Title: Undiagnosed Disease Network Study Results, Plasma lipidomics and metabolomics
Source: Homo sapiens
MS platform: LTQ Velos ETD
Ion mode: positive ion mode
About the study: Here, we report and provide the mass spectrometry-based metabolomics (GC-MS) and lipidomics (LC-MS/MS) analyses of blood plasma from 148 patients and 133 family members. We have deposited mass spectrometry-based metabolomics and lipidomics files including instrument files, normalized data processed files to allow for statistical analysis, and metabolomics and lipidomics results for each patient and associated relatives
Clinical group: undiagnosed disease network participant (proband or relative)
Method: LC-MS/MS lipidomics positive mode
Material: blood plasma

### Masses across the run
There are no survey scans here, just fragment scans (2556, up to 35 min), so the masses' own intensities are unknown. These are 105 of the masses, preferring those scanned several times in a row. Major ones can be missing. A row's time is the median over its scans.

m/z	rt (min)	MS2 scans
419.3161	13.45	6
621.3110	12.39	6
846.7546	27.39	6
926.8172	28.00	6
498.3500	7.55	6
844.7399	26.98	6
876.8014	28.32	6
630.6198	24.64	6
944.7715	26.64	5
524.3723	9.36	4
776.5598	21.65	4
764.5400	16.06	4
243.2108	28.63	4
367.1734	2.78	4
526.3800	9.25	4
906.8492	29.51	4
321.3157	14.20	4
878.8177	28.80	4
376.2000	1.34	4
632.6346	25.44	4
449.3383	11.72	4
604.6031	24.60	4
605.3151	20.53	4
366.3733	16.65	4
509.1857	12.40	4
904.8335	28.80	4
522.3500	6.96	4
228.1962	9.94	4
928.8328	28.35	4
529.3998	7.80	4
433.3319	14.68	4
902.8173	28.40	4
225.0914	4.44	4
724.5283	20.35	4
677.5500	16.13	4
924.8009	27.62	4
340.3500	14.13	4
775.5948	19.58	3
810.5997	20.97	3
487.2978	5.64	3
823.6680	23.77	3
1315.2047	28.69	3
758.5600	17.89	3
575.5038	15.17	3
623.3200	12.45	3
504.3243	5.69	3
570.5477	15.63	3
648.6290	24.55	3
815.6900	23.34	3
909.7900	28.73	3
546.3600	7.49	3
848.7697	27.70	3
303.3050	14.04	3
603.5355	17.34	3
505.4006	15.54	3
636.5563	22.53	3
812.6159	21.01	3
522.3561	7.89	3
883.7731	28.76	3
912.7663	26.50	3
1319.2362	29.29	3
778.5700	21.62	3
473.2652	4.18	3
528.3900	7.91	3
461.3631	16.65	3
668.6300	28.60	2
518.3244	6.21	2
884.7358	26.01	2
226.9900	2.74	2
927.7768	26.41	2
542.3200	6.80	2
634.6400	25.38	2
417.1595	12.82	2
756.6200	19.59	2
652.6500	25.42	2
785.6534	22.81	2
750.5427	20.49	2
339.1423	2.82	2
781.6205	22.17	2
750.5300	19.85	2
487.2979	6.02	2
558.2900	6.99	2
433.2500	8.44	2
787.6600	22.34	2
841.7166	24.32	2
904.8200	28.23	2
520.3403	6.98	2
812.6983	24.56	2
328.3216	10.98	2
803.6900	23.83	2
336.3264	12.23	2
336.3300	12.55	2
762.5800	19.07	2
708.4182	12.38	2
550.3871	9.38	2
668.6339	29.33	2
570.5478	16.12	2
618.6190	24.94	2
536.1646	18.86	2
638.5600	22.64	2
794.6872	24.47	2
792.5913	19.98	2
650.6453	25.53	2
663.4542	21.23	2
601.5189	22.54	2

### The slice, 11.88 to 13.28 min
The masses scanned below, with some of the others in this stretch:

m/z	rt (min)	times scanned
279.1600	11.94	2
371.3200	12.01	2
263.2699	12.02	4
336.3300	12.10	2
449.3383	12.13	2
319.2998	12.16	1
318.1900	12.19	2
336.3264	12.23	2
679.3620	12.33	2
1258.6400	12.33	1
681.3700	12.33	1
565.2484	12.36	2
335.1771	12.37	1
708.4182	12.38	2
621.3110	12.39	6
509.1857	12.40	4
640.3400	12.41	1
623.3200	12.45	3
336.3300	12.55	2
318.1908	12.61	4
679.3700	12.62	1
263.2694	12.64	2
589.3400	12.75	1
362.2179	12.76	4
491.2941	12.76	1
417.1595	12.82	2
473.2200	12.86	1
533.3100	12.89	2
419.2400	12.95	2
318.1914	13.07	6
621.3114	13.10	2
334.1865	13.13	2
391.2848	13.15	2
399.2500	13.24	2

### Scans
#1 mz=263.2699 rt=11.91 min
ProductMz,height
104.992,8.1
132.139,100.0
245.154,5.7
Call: Ion formula probably C14H35N2O2+. Estimated probability 0.74.
Peaks: m/z 132.139 C7H18NO+ (loss of C7H17NO)

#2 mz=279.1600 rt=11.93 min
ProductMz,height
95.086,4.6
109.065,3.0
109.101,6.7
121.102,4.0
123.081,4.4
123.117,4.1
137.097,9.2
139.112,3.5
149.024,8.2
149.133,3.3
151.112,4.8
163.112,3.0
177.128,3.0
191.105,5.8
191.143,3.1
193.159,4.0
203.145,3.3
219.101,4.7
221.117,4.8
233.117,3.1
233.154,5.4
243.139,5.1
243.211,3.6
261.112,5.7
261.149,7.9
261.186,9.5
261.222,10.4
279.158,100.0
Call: C16H23O4+; most likely C16H22O4 as [M+H]+. No structure assigned. Estimated probability 0.76.
Candidates for C16H22O4 [M+H]+, with the chance of each: Dibutyl phthalate, CCCCOC(=O)c1ccccc1C(=O)OCCCC, p=0.10; other, p=0.90
Peaks: m/z 95.086 C7H11+ (loss of C9H12O4); m/z 109.065 C7H9O+ (loss of C9H14O3); m/z 109.101 C8H13+ (loss of C8H10O4); m/z 121.102 C9H13+ (loss of C7H10O4); m/z 123.081 C8H11O+ (loss of C8H12O3); m/z 123.117 C9H15+ (loss of C7H8O4); m/z 137.097 C9H13O+ (loss of C7H10O3); m/z 139.112 C9H15O+ (loss of C7H8O3); m/z 149.024 C8H5O3+ (loss of C8H18O); m/z 149.133 C11H17+ (loss of C5H6O4); m/z 151.112 C10H15O+ (loss of C6H8O3); m/z 163.112 C11H15O+ (loss of C5H8O3); m/z 177.128 C12H17O+ (loss of C4H6O3); m/z 191.143 C13H19O+ (loss of C3H4O3); m/z 193.159 C13H21O+ (loss of C3H2O3); m/z 203.145 C14H19O+ (loss of C2H4O3); m/z 219.101 C13H15O3+ (loss of C3H8O); m/z 221.117 C13H17O3+ (loss of C3H6O); m/z 233.117 C14H17O3+ (loss of C2H6O); m/z 233.154 C15H21O2+ (loss of CH2O2); m/z 243.139 C16H19O2+ (loss of 2 H2O); m/z 261.149 C16H21O3+ (loss of H2O); m/z 279.158 precursor

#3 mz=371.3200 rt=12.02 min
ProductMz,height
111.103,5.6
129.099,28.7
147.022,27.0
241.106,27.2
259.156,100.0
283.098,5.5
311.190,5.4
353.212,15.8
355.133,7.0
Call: Likely siloxane background ion. A better scan would help confirm this. Estimated probability 0.93.

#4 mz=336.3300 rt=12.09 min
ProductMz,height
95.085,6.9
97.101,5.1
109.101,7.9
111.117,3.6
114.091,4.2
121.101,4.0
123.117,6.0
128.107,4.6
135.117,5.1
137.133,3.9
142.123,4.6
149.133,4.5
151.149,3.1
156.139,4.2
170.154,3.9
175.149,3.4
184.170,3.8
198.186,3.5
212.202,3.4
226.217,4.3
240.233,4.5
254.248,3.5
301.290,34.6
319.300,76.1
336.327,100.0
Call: By mass alone: 135.117 C10H15+, 123.117 C9H15+, 121.101 C9H13+, 109.101 C8H13+, 97.101 C7H13+, 95.085 C7H11+.

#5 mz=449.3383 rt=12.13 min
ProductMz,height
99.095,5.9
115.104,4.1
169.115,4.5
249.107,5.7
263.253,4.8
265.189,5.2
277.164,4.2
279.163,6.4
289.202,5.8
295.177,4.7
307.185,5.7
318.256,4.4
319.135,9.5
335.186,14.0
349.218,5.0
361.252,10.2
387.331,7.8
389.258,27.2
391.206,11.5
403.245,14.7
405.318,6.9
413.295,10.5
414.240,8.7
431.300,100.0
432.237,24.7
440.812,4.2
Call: Ion formula probably C26H45N2O4+. A better scan would help confirm this.

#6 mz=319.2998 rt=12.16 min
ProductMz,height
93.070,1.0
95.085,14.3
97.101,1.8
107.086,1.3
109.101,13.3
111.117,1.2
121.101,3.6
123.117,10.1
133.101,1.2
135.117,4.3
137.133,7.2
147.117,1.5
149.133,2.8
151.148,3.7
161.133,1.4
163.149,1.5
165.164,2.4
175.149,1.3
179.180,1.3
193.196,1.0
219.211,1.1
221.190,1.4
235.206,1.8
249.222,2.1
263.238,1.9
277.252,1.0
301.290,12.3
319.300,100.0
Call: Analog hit: FA 18:2 | [M+H-H2O]+ | delta +56.0626 | +C4H8. (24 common, 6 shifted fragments) That gives C22H39O+. Suggests C4H8 more (longer chain). The formula is firmer than the structure.
Peaks: m/z 93.070 C7H9+; m/z 95.085 C7H11+; m/z 97.101 C7H13+; m/z 107.086 C8H11+; m/z 109.101 C8H13+; m/z 111.117 C8H15+; m/z 121.101 C9H13+ (loss of C13H26O); m/z 123.117 C9H15+ (loss of C13H24O); m/z 133.101 C10H13+ (loss of C12H26O); m/z 135.117 C10H15+ (loss of C12H24O); m/z 137.133 C10H17+ (loss of C12H22O); m/z 147.117 C11H15+ (loss of C11H24O); m/z 149.133 C11H17+ (loss of C11H22O); m/z 151.148 C11H19+ (loss of C11H20O); m/z 161.133 C12H17+ (loss of C10H22O); m/z 163.149 C12H19+ (loss of C10H20O); m/z 165.164 C12H21+ (loss of C10H18O); m/z 175.149 C13H19+ (loss of C9H20O); m/z 179.180 C13H23+ (loss of C9H16O); m/z 193.196 C14H25+ (loss of C8H14O); m/z 219.211 C16H27+ (loss of C6H12O); m/z 235.206 C16H27O+ (loss of C6H12); m/z 263.238 C18H31O+ (loss of C4H8); m/z 301.290 C22H37+ (loss of H2O); m/z 319.300 precursor

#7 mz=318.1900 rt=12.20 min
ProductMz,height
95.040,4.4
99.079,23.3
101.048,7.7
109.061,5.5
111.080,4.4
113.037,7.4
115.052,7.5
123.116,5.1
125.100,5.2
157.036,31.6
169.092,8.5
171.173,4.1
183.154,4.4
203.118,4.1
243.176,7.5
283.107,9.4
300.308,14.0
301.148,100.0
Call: Composition C15H28NO6+; not identified further. A better scan would help confirm this.

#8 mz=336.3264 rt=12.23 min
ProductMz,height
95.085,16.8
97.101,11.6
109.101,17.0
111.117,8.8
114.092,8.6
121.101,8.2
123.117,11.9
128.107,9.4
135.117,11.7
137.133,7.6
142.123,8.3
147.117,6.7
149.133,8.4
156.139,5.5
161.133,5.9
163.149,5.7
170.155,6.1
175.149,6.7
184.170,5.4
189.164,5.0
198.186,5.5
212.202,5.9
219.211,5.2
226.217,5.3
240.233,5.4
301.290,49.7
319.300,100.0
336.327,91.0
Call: Composition C22H42NO+; not identified further. Estimated probability 0.99.
Peaks: m/z 95.085 C7H11+; m/z 97.101 C7H13+; m/z 109.101 C8H13+; m/z 111.117 C8H15+; m/z 114.092 C6H12NO+; m/z 121.101 C9H13+; m/z 123.117 C9H15+; m/z 128.107 C7H14NO+; m/z 135.117 C10H15+; m/z 137.133 C10H17+ (loss of C12H25NO); m/z 142.123 C8H16NO+ (loss of C14H26); m/z 147.117 C11H15+; m/z 149.133 C11H17+ (loss of C11H25NO); m/z 156.139 C9H18NO+ (loss of C13H24); m/z 161.133 C12H17+; m/z 163.149 C12H19+ (loss of C10H23NO); m/z 170.155 C10H20NO+ (loss of C12H22); m/z 175.149 C13H19+; m/z 184.170 C11H22NO+ (loss of C11H20); m/z 198.186 C12H24NO+ (loss of C10H18); m/z 212.202 C13H26NO+ (loss of C9H16); m/z 219.211 C16H27+ (loss of C6H15NO); m/z 226.217 C14H28NO+ (loss of C8H14); m/z 240.233 C15H30NO+ (loss of C7H12); m/z 301.290 C22H37+ (loss of H2O + NH3); m/z 319.300 C22H39O+ (loss of NH3); m/z 336.327 precursor

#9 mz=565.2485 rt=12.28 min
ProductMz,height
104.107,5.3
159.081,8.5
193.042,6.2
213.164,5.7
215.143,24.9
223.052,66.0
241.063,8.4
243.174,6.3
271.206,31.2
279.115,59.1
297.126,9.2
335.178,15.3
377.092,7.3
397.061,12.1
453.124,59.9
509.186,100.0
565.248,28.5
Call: Ion formula probably C29H43O7P2+. Estimated probability 0.58.
Peaks: m/z 159.081 C11H11O+; m/z 213.164 C16H21+; m/z 215.143 C15H19O+; m/z 223.052 C11H12O3P+; m/z 241.063 C11H14O4P+; m/z 243.174 C17H23O+; m/z 271.206 C19H27O+; m/z 279.115 C15H20O3P+; m/z 297.126 C15H22O4P+; m/z 377.092 C15H23O7P2+ (loss of C14H20); m/z 397.061 C17H19O7P2+ (loss of C12H24); m/z 453.124 C21H27O7P2+ (loss of C8H16); m/z 509.186 C25H35O7P2+ (loss of C4H8); m/z 565.248 precursor

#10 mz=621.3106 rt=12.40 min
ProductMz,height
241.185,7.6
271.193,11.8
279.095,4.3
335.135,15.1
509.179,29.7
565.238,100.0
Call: Composition C33H51O7P2+; not identified further. A better scan would help confirm this. Much of the strong signal is not assigned to this ion.

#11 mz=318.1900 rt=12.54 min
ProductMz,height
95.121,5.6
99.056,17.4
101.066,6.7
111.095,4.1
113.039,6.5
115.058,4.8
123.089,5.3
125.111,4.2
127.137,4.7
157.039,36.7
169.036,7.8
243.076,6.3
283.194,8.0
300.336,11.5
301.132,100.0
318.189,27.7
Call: Composition C15H28NO6+; not identified further. A better scan would help confirm this. Much of the strong signal is not assigned to this ion.

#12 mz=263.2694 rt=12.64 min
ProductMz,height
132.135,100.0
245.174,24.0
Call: Ion formula probably C14H35N2O2+. A better scan would help confirm this. Much of the strong signal is not assigned to this ion.

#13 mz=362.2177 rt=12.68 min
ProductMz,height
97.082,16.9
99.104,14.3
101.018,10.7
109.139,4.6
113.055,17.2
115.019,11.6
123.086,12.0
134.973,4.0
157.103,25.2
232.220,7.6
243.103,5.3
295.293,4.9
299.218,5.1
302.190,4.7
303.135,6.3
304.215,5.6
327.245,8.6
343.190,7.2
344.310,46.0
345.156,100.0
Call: Ion formula probably C17H32NO7+. A better scan would help confirm this.

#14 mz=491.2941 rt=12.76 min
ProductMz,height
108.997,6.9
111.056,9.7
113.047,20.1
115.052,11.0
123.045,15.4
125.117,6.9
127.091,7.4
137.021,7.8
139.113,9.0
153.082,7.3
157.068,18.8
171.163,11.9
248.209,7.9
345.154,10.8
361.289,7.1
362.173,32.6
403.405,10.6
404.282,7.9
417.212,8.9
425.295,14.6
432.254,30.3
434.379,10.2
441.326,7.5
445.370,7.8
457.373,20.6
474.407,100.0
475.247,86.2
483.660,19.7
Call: By mass alone: 123.045 C7H7O2+, 111.056 C5H7N2O+.

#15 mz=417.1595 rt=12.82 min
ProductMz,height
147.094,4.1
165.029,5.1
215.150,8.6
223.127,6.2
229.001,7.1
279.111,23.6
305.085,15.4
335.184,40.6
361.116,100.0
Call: Ion formula probably C19H31O6P2+. A better scan would help confirm this.

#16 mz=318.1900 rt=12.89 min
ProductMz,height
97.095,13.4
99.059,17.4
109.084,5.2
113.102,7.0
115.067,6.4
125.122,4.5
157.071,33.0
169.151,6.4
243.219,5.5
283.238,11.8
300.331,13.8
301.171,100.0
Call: Composition C15H28NO6+; not identified further. A better scan would help confirm this. Much of the strong signal is not assigned to this ion.

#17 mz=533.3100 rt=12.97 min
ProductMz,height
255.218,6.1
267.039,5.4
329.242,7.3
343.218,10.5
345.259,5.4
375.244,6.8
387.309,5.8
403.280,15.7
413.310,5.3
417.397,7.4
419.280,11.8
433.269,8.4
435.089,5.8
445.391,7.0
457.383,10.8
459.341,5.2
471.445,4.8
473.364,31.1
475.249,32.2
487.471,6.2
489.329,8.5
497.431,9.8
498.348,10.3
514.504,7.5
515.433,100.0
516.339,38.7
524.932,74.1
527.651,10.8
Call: Ion formula probably C28H46NaO8+. A better scan would help confirm this.

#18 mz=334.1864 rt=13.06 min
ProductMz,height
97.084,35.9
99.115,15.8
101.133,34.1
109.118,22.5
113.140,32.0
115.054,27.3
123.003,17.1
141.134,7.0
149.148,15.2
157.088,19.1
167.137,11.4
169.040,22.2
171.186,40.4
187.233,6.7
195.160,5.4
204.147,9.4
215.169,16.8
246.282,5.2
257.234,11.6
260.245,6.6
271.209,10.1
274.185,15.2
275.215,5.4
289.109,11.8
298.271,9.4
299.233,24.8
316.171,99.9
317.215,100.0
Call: By mass alone: 171.186 C10H23N2+, 115.054 C9H7+, 101.133 C7H17+.

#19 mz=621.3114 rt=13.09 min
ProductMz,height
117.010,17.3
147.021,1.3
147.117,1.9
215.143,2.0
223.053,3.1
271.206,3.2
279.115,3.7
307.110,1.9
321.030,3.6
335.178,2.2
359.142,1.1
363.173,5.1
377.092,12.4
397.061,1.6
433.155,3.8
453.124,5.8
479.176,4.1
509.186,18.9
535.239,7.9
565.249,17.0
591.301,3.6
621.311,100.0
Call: C33H51O7P2+; most likely C33H50O7P2 as [M+H]+. No structure assigned. A better scan would help confirm this. Estimated probability 0.86.
Candidates for C33H50O7P2 [M+H]+, with the chance of each: CC(C)(C)c1ccc(OP2OCC3(CO2)COP(=O)(Oc2ccc(C(C)(C)C)cc2C(C)(C)C)OC3)c(C(C)(C)C)c1, p=0.29; CC(C)(C)c1ccc(OP2(=O)OCC3(CO2)COP(=O)(c2ccc(C(C)(C)C)cc2C(C)(C)C)OC3)c(C(C)(C)C)c1 (in silico), p=0.03; other, p=0.68
Peaks: m/z 147.021 C5H8O3P+; m/z 147.117 C11H15+; m/z 215.143 C15H19O+; m/z 223.053 C11H12O3P+; m/z 271.206 C19H27O+; m/z 279.115 C15H20O3P+; m/z 307.110 C16H20O4P+; m/z 359.142 C20H24O4P+; m/z 363.173 C20H28O4P+; m/z 377.092 C15H23O7P2+; m/z 397.061 C17H19O7P2+; m/z 433.155 C19H31O7P2+ (loss of C14H20); m/z 453.124 C21H27O7P2+ (loss of C12H24); m/z 479.176 C24H33O6P2+ (loss of C9H18O); m/z 509.186 C25H35O7P2+ (loss of C8H16); m/z 535.239 C28H41O6P2+ (loss of C5H10O); m/z 565.249 C29H43O7P2+ (loss of C4H8); m/z 591.301 C32H49O6P2+ (loss of CH2O); m/z 621.311 precursor

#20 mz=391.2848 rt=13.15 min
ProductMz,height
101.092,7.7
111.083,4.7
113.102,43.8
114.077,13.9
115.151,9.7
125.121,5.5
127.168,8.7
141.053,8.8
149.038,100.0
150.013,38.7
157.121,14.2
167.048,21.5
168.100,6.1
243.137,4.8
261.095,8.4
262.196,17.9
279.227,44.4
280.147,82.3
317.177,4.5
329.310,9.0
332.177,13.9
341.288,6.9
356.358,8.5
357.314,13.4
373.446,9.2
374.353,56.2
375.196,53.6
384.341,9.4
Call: Ion formula probably C24H39O4+. A better scan would help confirm this. Much of the strong signal is not assigned to this ion.

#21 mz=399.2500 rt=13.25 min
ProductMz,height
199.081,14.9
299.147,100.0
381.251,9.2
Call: Composition C18H40O7P+; not identified further. A better scan would help confirm this. Much of the strong signal is not assigned to this ion.

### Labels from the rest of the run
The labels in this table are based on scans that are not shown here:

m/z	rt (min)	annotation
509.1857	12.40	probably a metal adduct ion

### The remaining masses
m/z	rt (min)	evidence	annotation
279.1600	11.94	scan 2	probably C16H22O4 [M+H]+
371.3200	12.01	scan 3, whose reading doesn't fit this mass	no label
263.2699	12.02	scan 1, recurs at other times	tentatively C14H35N2O2+ (perhaps background, or a peak's tail)
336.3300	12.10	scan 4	no label
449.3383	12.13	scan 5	tentatively C26H45N2O4+
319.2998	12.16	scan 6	C22H39O+
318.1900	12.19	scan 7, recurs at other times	probably C15H28NO6+ (perhaps background, or a peak's tail)
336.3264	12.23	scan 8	C22H42NO+
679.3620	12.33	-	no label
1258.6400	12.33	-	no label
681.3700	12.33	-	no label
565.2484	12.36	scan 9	tentatively C29H43O7P2+
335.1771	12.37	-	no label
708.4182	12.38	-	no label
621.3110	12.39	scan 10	probably C33H51O7P2+ (the spectrum may be mixed)
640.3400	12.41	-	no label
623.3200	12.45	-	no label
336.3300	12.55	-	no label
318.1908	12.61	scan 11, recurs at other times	probably C15H28NO6+ (the spectrum may be mixed) (perhaps background, or a peak's tail)
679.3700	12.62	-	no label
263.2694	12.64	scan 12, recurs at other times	tentatively C14H35N2O2+ (the spectrum may be mixed) (perhaps background, or a peak's tail)
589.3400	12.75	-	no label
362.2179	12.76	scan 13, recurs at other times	tentatively C17H32NO7+ (perhaps background, or a peak's tail)
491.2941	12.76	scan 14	no label
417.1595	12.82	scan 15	tentatively C19H31O6P2+
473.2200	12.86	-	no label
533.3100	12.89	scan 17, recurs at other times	tentatively C28H46NaO8+ (perhaps background, or a peak's tail)
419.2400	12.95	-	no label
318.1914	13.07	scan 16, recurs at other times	probably C15H28NO6+ (the spectrum may be mixed) (perhaps background, or a peak's tail)
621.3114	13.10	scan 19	probably C33H50O7P2 [M+H]+
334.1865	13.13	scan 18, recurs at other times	no label (perhaps background, or a peak's tail)
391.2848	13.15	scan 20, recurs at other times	tentatively C24H39O4+ (the spectrum may be mixed) (perhaps background, or a peak's tail)
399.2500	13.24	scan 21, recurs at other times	probably C18H40O7P+ (the spectrum may be mixed) (perhaps background, or a peak's tail)